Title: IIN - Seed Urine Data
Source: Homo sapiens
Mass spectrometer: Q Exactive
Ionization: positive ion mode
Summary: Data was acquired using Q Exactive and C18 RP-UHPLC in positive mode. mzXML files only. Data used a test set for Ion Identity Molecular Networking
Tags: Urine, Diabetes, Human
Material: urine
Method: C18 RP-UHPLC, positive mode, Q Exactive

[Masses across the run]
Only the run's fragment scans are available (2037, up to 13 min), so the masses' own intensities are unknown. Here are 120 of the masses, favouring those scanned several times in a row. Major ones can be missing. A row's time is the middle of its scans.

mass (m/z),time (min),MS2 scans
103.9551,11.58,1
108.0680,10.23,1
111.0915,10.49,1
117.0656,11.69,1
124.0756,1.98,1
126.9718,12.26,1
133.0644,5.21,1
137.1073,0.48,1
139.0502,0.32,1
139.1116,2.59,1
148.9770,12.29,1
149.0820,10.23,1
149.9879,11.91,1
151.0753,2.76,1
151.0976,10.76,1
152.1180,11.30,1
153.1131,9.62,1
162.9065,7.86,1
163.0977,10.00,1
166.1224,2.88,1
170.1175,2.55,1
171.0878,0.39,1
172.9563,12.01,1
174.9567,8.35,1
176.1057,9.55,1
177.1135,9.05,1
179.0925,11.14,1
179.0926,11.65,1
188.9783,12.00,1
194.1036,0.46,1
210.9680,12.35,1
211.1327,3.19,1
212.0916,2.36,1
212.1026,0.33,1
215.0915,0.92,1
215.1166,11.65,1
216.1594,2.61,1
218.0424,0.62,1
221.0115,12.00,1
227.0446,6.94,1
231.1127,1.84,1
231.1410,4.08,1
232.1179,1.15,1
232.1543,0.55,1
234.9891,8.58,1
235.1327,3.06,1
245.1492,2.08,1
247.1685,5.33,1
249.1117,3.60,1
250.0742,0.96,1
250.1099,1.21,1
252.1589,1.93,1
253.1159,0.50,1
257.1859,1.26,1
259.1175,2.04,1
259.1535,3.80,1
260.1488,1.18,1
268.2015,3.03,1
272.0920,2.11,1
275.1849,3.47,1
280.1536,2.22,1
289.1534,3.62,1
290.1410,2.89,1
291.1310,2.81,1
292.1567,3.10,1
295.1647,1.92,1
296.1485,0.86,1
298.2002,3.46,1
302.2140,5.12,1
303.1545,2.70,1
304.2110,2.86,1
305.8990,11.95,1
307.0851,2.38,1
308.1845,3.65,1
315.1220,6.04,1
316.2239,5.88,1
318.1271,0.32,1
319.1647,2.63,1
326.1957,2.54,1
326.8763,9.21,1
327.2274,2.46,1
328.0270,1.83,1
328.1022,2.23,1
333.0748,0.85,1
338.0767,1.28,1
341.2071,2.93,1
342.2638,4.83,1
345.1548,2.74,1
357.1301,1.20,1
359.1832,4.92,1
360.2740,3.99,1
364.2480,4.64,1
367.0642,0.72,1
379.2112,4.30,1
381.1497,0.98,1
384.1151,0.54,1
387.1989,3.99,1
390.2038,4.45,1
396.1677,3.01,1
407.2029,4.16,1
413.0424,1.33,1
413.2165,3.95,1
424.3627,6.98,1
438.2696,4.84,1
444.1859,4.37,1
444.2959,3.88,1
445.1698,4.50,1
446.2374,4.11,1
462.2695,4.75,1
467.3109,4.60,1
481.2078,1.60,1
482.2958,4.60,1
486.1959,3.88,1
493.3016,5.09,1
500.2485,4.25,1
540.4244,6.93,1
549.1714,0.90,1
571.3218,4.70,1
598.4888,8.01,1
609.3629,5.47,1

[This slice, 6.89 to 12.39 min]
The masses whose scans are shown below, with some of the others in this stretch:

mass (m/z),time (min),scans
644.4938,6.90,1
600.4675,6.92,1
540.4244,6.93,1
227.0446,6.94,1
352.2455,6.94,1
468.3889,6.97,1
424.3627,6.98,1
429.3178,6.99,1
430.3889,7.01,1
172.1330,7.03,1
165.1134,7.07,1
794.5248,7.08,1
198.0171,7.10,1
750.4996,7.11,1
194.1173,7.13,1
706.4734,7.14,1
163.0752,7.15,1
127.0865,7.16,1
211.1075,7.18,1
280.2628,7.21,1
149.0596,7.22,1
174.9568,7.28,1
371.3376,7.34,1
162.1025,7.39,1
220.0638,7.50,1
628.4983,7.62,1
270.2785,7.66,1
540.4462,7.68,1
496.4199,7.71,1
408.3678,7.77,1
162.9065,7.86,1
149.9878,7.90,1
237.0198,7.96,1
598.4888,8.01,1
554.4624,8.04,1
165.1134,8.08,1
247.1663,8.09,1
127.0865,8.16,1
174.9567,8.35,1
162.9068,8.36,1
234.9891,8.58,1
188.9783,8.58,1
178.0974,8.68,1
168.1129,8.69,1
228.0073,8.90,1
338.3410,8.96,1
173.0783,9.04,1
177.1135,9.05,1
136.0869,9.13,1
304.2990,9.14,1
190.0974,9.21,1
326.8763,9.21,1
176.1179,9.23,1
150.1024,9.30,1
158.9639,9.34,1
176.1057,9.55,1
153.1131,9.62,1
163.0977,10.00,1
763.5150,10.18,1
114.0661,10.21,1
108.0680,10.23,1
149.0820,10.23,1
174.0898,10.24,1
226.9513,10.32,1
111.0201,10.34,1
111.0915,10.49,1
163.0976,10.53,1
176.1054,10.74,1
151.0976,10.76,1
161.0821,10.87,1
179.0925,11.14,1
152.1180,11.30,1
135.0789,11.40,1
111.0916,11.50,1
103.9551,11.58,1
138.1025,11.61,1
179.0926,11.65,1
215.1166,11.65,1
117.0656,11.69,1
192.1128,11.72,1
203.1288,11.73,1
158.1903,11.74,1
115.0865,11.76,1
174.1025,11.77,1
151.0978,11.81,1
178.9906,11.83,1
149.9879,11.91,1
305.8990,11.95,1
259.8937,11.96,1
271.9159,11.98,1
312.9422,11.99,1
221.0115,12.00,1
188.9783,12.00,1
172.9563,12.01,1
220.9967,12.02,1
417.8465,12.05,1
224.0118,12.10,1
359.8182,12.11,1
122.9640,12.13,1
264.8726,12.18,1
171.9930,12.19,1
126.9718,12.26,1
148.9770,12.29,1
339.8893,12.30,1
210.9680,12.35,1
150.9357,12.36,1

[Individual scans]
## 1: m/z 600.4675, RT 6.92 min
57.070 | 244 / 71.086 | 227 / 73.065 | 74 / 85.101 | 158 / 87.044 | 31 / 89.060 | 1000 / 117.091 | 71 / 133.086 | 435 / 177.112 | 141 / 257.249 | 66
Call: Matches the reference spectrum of Polidocanol. Formula C30H62O10, ion [M+NH4]+, structure CCCCCCCCCCCCOCCOCCOCCOCCOCCOCCOCCOCCOCCO. Chain, branch and double-bond positions are not determined. Compound class: Organic oxygen compounds / Organooxygen compounds.
Peak assignments: 177.112 C8H17O4+ | 133.086 C6H13O3+ | 117.091 C6H13O2+ | 89.060 C4H9O2+ | 85.101 C6H13+ | 73.065 C4H9O+ | 71.086 C5H11+ | 57.070 C4H9+

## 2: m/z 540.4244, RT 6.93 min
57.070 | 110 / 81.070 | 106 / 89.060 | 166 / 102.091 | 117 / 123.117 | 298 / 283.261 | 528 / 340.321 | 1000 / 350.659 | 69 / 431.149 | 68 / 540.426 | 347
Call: Ion C31H58NO6+, likely [M+H]+ of C31H57NO6; structure open. Class: Fatty Acyls.
Peak assignments: 540.426 precursor | 340.321 C21H42NO2+ | 123.117 C9H15+ | 102.091 C5H12NO+ | 81.070 C6H9+ | 57.070 C4H9+
Ranked candidates for C31H57NO6 [M+H]+: CCCCCCCCCCCCCCCC(=O)OCCN1C(C)(C)CC(OC(=O)CCC(=O)O)CC1(C)C (in silico) (0.23) | other (0.77)

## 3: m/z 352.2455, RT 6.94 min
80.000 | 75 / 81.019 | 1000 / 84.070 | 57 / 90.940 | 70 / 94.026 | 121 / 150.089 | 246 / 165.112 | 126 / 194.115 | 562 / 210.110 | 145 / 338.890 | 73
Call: Ion C18H35NNaO4+, likely [M+Na]+ of C18H35NO4; structure open.
Peak assignments: 210.110 C9H17NNaO3+ | 194.115 C9H17NNaO2+ | 165.112 C7H17O4+ | 150.089 C7H13NNaO+ | 94.026 C3H5NNaO+
Ranked candidates for C18H35NO4 [M+Na]+: CCCCCCCCC1OOC(CCCCCCCC(N)=O)O1 (in silico) (0.19) | other (0.81)

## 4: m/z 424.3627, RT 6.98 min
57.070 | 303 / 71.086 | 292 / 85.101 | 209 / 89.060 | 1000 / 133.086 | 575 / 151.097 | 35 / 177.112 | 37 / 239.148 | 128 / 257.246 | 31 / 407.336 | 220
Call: Tentatively Laureth-5, CCCCCCCCCCCCOCCOCCOCCOCCOCCO or a related isomer (C22H46O6, [M+NH4]+). Class: Organooxygen compounds.
Peak assignments: 407.336 C22H47O6+ (loss of NH3) | 239.148 C10H23O6+ | 85.101 C6H13+ | 71.086 C5H11+ | 57.070 C4H9+

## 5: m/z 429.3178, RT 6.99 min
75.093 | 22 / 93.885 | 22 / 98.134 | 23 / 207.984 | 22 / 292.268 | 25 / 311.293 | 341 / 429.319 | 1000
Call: Comes out with scan 4, and together they fit one molecule, C22H46O6, as [M+NH4]+ there and [M+Na]+ here. Tentatively Laureth-5, CCCCCCCCCCCCOCCOCCOCCOCCOCCO or a related isomer (C22H46O6, [M+Na]+). Class: Organooxygen compounds. This ion alone may not settle the call.
Peak assignments: 429.319 precursor | 311.293 C20H39O2+

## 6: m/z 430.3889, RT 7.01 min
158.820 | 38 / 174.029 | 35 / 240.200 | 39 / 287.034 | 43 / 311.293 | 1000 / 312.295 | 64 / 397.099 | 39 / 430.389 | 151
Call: Ion formula C25H52NO4+; adduct and structure open.
Peak assignments: 430.389 precursor | 311.293 C20H39O2+

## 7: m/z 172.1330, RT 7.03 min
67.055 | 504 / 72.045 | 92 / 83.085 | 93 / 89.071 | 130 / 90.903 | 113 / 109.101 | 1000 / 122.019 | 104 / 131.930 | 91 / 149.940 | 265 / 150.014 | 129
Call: Ion formula C9H18NO2+; adduct and structure open. Possibly formed in the source.
Peak assignments: 109.101 C8H13+ (loss of CH5NO2) | 83.085 C6H11+ (loss of C3H7NO2) | 67.055 C5H7+

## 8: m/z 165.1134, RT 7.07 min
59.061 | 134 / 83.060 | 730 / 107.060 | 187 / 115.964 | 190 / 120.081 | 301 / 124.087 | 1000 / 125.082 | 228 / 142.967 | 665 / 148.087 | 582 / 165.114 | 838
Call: Ion formula C8H13N4+; adduct and structure open.
Peak assignments: 165.114 precursor | 148.087 C8H10N3+ (loss of NH3) | 125.082 C5H9N4+ (loss of C3H4) | 124.087 C6H10N3+ (loss of C2H3N) | 107.060 C6H7N2+ (loss of C2H6N2) | 83.060 C4H7N2+ (loss of C4H6N2) | 59.061 C2H7N2+

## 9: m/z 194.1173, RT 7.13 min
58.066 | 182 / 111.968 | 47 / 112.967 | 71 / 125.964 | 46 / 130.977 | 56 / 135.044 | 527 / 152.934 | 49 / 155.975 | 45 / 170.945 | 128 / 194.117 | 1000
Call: Ion C11H16NO2+, likely [M+H]+ of C11H15NO2; structure open.
Peak assignments: 194.117 precursor | 135.044 C8H7O2+ (loss of C3H9N) | 58.066 C3H8N+
Ranked candidates for C11H15NO2 [M+H]+: Butyl 4-aminobenzoate, CCCCOC(=O)c1ccc(N)cc1 (0.26) | 1,3-Benzodioxolylbutanamine, CCC(N)Cc1ccc2c(c1)OCO2 (0.03) | CNC(C)Cc1cccc(C(=O)O)c1 (in silico) (0.03) | other (0.68)

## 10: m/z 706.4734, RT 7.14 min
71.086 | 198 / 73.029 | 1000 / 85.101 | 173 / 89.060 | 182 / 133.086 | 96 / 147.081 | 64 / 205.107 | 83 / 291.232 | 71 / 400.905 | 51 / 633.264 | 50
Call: Ion C36H68NO12+, likely [M+NH4]+ of C36H64O12; structure open.
Peak assignments: 291.232 C19H31O2+ | 205.107 C9H17O5+ | 147.081 C10H11O+ | 133.086 C6H13O3+ | 89.060 C4H9O2+ | 85.101 C6H13+ | 73.029 C3H5O2+ | 71.086 C5H11+
Ranked candidates for C36H64O12 [M+NH4]+: CCCCCCCCCc1ccc(OCCOCCOCCOCCOCCOCCOCCOCCOCCOCCOC=O)cc1 (in silico) (0.15) | CCCCCCCCCc1ccc(OCCOCCOCCOCCOCCOCCOCCOCCOCCOCC(=O)OC)cc1 (0.08) | CCCCCCCCCc1ccc(OCCOCCOCCOCCOCCOCCOCCOCCOCCOCCC(=O)O)cc1 (0.07) | other (0.70)

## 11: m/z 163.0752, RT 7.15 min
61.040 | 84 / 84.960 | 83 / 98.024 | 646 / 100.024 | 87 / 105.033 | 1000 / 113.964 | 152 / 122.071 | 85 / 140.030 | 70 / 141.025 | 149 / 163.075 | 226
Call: Ion formula C10H11O2+; adduct and structure open.
Peak assignments: 163.075 precursor | 105.033 C7H5O+ (loss of C3H6O)
Ranked candidates for C10H10O2 [M+H]+: Benzoylacetone, CC(=O)CC(=O)c1ccccc1 (0.09) | Allyl benzoate, C=CCOC(=O)c1ccccc1 (0.06) | other (0.85)

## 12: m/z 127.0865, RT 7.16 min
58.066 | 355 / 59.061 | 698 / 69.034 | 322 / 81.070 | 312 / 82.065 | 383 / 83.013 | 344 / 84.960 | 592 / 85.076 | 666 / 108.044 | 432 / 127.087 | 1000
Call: Ion formula C6H11N2O+; adduct and structure open.
Peak assignments: 127.087 precursor | 85.076 C4H9N2+ (loss of C2H2O) | 82.065 C5H8N+ (loss of CH3NO) | 69.034 C4H5O+ (loss of C2H6N2) | 59.061 C2H7N2+ (loss of C4H4O) | 58.066 C3H8N+ (loss of C3H3NO)

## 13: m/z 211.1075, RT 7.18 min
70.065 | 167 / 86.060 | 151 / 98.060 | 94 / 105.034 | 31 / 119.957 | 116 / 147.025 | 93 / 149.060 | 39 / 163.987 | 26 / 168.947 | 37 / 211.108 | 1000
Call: Ion C10H15N2O3+, likely [M+H]+ of C10H14N2O3; structure open. Class: Carboxylic acids and derivatives.
Peak assignments: 211.108 precursor | 149.060 C9H9O2+ (loss of CH6N2O) | 105.034 C7H5O+ | 98.060 C5H8NO+ | 86.060 C4H8NO+ | 70.065 C4H8N+
Ranked candidates for C10H14N2O3 [M+H]+: Cyclic-Pro-hyp, O=C1C2CC(O)CN2C(=O)C2CCCN12 (0.26) | other (0.74)

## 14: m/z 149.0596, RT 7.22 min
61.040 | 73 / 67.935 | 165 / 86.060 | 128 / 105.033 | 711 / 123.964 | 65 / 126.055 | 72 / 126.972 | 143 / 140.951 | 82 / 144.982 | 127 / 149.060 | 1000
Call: Ion C9H9O2+, likely [M+H]+ of C9H8O2; structure open.

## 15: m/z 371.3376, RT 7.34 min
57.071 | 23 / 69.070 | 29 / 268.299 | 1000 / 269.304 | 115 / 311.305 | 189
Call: Tentative composition C20H43N4O2+.
Peak assignments: 311.305 C19H39N2O+ (loss of CH4N2O) | 268.299 C18H38N+

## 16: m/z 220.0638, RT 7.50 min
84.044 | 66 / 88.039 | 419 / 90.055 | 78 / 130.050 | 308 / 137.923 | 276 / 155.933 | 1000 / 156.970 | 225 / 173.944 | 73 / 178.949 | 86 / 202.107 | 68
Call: Tentative composition C8H14NO4S+. The call may need more than this one scan. Much of the strong signal is not assigned to this ion.

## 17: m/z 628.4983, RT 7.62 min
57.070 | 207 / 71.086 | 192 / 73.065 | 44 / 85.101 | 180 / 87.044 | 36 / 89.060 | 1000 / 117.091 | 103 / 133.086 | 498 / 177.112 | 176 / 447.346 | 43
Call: Ion C32H70NO10+, likely [M+NH4]+ of C32H66O10; structure open. Class: Organooxygen compounds.
Peak assignments: 177.112 C8H17O4+ | 133.086 C6H13O3+ | 117.091 C6H13O2+ | 89.060 C4H9O2+ | 85.101 C6H13+ | 73.065 C4H9O+ | 71.086 C5H11+ | 57.070 C4H9+
Ranked candidates for C32H66O10 [M+NH4]+: CCCCCCCCCCCCCCOCCOCCOCCOCCOCCOCCOCCOCCOCCO (0.50) | other (0.50)

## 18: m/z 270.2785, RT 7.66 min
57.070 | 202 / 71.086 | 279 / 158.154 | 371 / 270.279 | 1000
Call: Ion C17H36NO+, likely [M+H]+ of C17H35NO; structure open.
Peak assignments: 270.279 precursor | 158.154 C9H20NO+ | 71.086 C5H11+ | 57.070 C4H9+
Ranked candidates for C17H35NO [M+H]+: N,N-bis(2-ethylhexyl)formamide, CCCCC(CC)CN(C=O)CC(CC)CCCC (0.28) | N,N-dioctylformamide, CCCCCCCCN(C=O)CCCCCCCC (0.06) | N-octylnonanamide, CCCCCCCCNC(=O)CCCCCCCC (0.04) | other (0.62)

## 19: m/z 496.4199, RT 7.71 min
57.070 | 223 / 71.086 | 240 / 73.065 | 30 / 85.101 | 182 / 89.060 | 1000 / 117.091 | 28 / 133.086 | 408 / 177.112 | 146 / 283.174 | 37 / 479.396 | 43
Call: Ion C26H58NO7+, likely [M+NH4]+ of C26H54O7; structure open. Class: Organooxygen compounds.
Peak assignments: 479.396 C26H55O7+ (loss of NH3) | 85.101 C6H13+ | 71.086 C5H11+ | 57.070 C4H9+
Ranked candidates for C26H54O7 [M+NH4]+: 3,6,9,12,15,18-Hexaoxadotriacontan-1-ol, CCCCCCCCCCCCCCOCCOCCOCCOCCOCCOCCO (0.57) | other (0.43)

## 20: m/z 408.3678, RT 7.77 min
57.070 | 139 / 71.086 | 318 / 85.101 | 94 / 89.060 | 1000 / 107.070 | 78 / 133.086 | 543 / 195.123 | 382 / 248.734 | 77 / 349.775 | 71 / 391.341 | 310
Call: Tentatively 2-[2-[2-(2-tetradecoxyethoxy)ethoxy]ethoxy]ethanol, CCCCCCCCCCCCCCOCCOCCOCCOCCO or a related isomer (C22H46O5, [M+NH4]+).
Peak assignments: 391.341 C22H47O5+ (loss of NH3) | 195.123 C8H19O5+ | 107.070 C4H11O3+ | 85.101 C6H13+ | 71.086 C5H11+ | 57.070 C4H9+

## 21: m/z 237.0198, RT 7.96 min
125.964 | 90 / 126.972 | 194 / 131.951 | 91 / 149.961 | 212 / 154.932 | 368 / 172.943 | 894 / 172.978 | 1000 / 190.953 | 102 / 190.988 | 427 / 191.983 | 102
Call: Reads as inorganic or metal-containing ion.

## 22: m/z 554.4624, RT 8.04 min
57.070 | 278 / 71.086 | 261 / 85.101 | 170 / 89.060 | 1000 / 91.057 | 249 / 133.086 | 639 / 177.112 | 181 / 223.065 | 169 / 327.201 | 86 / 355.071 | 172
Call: Tentatively CCCCCCCCCCCCCCCOCCOCCOCCOCCOCCOCCOCCO or a related isomer (C29H60O8, [M+NH4]+). Class: Organooxygen compounds.
Peak assignments: 327.201 C14H31O8+ | 85.101 C6H13+ | 71.086 C5H11+ | 57.070 C4H9+

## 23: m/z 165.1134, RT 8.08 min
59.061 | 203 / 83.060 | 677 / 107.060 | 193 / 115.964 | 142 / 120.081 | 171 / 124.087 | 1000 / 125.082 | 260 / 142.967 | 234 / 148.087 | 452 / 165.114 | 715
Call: Ion formula C8H13N4+; adduct and structure open.
Peak assignments: 165.114 precursor | 148.087 C8H10N3+ (loss of NH3) | 125.082 C5H9N4+ (loss of C3H4) | 124.087 C6H10N3+ (loss of C2H3N) | 107.060 C6H7N2+ (loss of C2H6N2) | 83.060 C4H7N2+ (loss of C4H6N2) | 59.061 C2H7N2+

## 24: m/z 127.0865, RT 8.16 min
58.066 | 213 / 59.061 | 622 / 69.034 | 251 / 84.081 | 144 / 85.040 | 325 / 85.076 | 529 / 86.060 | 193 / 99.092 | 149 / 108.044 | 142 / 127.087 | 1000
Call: Ion formula C6H11N2O+; adduct and structure open.
Peak assignments: 127.087 precursor | 99.092 C5H11N2+ (loss of CO) | 86.060 C4H8NO+ (loss of C2H3N) | 85.076 C4H9N2+ (loss of C2H2O) | 85.040 C3H5N2O+ (loss of C3H6) | 84.081 C5H10N+ (loss of HNCO) | 69.034 C4H5O+ (loss of C2H6N2) | 59.061 C2H7N2+ (loss of C4H4O) | 58.066 C3H8N+ (loss of C3H3NO)

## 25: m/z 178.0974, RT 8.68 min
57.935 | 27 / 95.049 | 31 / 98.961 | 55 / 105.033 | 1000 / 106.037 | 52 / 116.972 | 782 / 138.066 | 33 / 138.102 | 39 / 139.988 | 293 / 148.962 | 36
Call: Tentative composition C9H12N3O+. Much of the strong signal is not assigned to this ion.

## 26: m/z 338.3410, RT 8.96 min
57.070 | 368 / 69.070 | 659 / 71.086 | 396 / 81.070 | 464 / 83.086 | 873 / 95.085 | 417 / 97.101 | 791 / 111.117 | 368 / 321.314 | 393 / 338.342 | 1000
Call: FA 22:1 amide, C22H43NO, [M+H]+ (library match). Double-bond position and branching are not determined.
Peak assignments: 338.342 precursor | 321.314 C22H41O+ (loss of NH3) | 111.117 C8H15+ | 97.101 C7H13+ | 95.085 C7H11+ | 83.086 C6H11+ | 81.070 C6H9+ | 71.086 C5H11+ | 69.070 C5H9+ | 57.070 C4H9+

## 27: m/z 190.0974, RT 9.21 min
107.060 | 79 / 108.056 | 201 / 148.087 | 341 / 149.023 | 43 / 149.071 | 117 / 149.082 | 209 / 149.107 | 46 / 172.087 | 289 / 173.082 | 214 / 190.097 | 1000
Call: Ion formula C10H12N3O+; adduct and structure open.
Peak assignments: 190.097 precursor | 172.087 C10H10N3+ (loss of H2O) | 149.071 C8H9N2O+ (loss of C2H3N) | 148.087 C8H10N3+ (loss of C2H2O) | 108.056 C5H6N3+ (loss of C5H6O) | 107.060 C6H7N2+ (loss of C4H5NO)

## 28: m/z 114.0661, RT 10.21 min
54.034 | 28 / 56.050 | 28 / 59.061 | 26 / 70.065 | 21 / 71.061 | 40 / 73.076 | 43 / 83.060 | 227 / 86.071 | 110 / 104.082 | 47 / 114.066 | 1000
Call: Ion C4H8N3O+, likely [M+H]+ of C4H7N3O; structure open.

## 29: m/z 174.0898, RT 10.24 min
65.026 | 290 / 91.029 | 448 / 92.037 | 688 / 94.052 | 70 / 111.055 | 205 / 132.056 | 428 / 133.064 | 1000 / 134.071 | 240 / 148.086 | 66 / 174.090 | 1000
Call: Small ions: 134.071 C7H8N3+.

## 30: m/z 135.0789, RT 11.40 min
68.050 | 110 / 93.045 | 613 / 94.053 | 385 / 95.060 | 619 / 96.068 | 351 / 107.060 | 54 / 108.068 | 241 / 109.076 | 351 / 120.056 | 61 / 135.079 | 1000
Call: Losses from the precursor: HCN to 108.068. Small ions: 120.056 C6H6N3+, 107.060 C6H7N2+, 95.060 C5H7N2+, 93.045 C5H5N2+, 68.050 C4H6N+.

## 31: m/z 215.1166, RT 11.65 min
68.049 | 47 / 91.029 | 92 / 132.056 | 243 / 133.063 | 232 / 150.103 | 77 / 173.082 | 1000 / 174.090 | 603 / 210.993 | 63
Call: Small ions: 91.029 C5H3N2+.

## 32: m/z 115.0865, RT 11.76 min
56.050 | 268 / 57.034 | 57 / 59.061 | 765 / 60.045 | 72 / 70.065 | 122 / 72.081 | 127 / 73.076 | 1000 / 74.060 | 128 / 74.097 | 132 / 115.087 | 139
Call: Ion C5H11N2O+, likely [M+H]+ of C5H10N2O; structure open.
Peak assignments: 115.087 precursor | 74.060 C3H8NO+ (loss of C2H3N) | 73.076 C3H9N2+ (loss of C2H2O) | 72.081 C4H10N+ (loss of HNCO) | 70.065 C4H8N+ (loss of CH3NO) | 60.045 C2H6NO+ (loss of C3H5N) | 59.061 C2H7N2+ (loss of C3H4O) | 57.034 C3H5O+ (loss of C2H6N2) | 56.050 C3H6N+ (loss of C2H5NO)
Ranked candidates for C5H10N2O [M+H]+: N-(1-aminopropylidene)acetamide, CCC(N)=NC(C)=O (0.12) | N-ethanimidoyl-N-methylacetamide, CC(=N)N(C)C(C)=O (0.05) | other (0.83)

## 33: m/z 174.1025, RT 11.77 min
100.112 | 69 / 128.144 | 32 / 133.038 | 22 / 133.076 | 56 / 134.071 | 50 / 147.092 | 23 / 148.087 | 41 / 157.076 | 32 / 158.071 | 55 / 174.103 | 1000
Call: Tentative composition C10H12N3+.
Peak assignments: 174.103 precursor | 158.071 C9H8N3+ (loss of CH4) | 157.076 C10H9N2+ (loss of NH3) | 148.087 C8H10N3+ (loss of C2H2) | 147.092 C9H11N2+ (loss of HCN) | 134.071 C7H8N3+ (loss of C3H4) | 133.076 C8H9N2+ (loss of C2H3N)

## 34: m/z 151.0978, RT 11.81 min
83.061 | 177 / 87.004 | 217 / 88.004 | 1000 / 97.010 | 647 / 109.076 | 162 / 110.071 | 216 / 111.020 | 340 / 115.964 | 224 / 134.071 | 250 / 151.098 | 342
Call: Ion formula C7H11N4+; adduct and structure open. This scan alone may not settle the call. Much of the strong signal is not assigned to this ion.

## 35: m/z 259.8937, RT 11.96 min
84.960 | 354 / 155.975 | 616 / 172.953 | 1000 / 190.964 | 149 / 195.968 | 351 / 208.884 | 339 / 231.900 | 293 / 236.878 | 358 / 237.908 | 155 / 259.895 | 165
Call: Reads as inorganic or metal-containing ion.

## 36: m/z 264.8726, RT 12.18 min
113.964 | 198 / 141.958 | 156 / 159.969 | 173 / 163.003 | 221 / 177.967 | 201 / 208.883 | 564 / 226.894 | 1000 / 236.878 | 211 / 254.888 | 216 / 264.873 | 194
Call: Reads as inorganic or metal-containing ion.

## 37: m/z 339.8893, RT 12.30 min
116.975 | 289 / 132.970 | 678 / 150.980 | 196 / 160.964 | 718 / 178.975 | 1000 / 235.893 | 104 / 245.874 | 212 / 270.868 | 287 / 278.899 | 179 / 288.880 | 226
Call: Tentative composition C10H4ClKNO4S2+.

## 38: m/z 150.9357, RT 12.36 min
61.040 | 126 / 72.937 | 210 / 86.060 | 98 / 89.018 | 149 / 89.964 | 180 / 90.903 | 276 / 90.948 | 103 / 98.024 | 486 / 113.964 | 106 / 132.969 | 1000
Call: Reads as inorganic or metal-containing ion.

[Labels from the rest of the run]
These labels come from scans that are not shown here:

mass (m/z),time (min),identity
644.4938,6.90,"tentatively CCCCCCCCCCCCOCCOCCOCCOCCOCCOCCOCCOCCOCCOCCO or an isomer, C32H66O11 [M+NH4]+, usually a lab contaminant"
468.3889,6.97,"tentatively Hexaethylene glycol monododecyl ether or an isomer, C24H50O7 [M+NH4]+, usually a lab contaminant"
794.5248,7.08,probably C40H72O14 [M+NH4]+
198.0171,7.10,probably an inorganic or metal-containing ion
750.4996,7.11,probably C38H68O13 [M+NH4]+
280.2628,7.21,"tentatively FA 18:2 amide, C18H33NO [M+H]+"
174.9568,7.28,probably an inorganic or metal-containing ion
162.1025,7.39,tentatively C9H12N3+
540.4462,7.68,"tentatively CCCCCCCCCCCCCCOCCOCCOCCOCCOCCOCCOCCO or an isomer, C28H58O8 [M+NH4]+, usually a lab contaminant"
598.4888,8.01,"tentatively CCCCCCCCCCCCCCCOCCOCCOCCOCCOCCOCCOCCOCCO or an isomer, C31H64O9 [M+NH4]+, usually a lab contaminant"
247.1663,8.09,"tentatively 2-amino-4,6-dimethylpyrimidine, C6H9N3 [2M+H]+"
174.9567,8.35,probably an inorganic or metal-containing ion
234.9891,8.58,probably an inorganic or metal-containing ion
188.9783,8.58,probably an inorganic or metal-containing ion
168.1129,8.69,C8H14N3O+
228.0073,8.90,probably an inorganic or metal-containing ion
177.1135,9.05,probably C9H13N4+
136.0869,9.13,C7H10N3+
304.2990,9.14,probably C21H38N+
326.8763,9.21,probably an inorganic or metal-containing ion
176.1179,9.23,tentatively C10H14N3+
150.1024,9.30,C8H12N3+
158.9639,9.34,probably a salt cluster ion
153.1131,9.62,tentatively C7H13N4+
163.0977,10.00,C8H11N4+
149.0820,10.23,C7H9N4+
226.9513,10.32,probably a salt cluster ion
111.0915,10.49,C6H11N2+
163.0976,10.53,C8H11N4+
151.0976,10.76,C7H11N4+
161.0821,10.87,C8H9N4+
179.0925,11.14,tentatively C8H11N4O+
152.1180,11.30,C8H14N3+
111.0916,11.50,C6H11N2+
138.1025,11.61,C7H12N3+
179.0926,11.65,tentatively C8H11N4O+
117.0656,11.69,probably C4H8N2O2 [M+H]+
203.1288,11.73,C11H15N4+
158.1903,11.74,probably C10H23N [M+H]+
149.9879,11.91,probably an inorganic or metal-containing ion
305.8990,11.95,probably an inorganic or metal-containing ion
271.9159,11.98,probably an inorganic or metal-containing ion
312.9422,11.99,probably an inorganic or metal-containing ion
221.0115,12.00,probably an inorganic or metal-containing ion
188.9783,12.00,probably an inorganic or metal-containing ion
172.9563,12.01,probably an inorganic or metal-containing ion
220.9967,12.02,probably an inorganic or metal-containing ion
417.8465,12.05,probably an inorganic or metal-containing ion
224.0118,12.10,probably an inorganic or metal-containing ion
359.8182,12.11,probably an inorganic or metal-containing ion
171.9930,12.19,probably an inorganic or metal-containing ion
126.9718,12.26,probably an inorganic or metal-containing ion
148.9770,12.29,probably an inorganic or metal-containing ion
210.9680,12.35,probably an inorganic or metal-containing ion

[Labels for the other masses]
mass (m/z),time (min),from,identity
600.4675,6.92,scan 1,"putatively Polidocanol or an isomer, C30H62O10 [M+NH4]+, usually a lab contaminant"
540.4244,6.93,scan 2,probably C31H57NO6 [M+H]+
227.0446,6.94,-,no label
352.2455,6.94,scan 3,probably C18H35NO4 [M+Na]+
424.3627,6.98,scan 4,"tentatively Laureth-5 or an isomer, C22H46O6 [M+NH4]+, usually a lab contaminant"
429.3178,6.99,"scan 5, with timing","probably [M+Na]+ of the molecule that gives 424.3627 (tentatively Laureth-5 or an isomer), usually a lab contaminant"
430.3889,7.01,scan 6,C25H52NO4+
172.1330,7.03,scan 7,C9H18NO2+
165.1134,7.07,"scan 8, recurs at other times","C8H13N4+ (perhaps background, or a peak's tail)"
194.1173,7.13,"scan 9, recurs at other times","probably C11H15NO2 [M+H]+ (perhaps background, or a peak's tail)"
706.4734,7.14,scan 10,probably C36H64O12 [M+NH4]+
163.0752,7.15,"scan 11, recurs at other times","C10H11O2+ (perhaps background, or a peak's tail)"
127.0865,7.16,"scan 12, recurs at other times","C6H11N2O+ (perhaps background, or a peak's tail)"
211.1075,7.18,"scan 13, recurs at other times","probably C10H14N2O3 [M+H]+ (perhaps background, or a peak's tail)"
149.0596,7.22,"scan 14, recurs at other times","probably C9H8O2 [M+H]+ (perhaps background, or a peak's tail)"
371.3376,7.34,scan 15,tentatively C20H43N4O2+
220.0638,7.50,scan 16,tentatively C8H14NO4S+ (the spectrum may be mixed)
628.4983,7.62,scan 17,"probably C32H66O10 [M+NH4]+, in a PEG-type series, so probably a contaminant"
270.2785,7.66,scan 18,probably C17H35NO [M+H]+
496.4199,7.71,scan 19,"probably C26H54O7 [M+NH4]+, in a PEG-type series, so probably a contaminant"
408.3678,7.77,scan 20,"tentatively 2-[2-[2-(2-tetradecoxyethoxy)ethoxy]ethoxy]ethanol or an isomer, C22H46O5 [M+NH4]+, usually a lab contaminant"
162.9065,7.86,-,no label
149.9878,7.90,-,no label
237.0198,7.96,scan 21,probably an inorganic or metal-containing ion
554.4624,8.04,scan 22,"tentatively CCCCCCCCCCCCCCCOCCOCCOCCOCCOCCOCCOCCO or an isomer, C29H60O8 [M+NH4]+, usually a lab contaminant"
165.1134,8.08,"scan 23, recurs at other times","C8H13N4+ (perhaps background, or a peak's tail)"
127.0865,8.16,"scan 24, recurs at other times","C6H11N2O+ (perhaps background, or a peak's tail)"
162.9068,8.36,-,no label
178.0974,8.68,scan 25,tentatively C9H12N3O+ (the spectrum may be mixed)
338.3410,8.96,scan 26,"putatively FA 22:1 amide, C22H43NO [M+H]+, usually a lab contaminant"
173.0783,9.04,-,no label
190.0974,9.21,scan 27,C10H12N3O+
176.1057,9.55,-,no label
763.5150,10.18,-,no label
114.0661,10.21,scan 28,probably C4H7N3O [M+H]+
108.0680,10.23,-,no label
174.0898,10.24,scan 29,no label
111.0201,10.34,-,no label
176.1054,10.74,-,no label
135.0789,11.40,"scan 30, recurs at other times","no label (perhaps background, or a peak's tail)"
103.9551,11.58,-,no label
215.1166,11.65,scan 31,no label
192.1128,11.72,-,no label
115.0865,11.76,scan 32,probably C5H10N2O [M+H]+
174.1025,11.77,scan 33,tentatively C10H12N3+
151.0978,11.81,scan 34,probably C7H11N4+ (the spectrum may be mixed)
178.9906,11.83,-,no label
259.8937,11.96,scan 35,probably an inorganic or metal-containing ion
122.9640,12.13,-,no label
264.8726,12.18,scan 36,probably an inorganic or metal-containing ion
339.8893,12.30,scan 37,tentatively C10H4ClKNO4S2+
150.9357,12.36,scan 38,probably an inorganic or metal-containing ion

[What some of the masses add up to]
- At 6.98 min, 2 masses probably come from one molecule, tentatively Laureth-5 or an isomer (C22H46O6), usually a lab contaminant: 424.3627 [M+NH4]+ and 429.3178 [M+Na]+.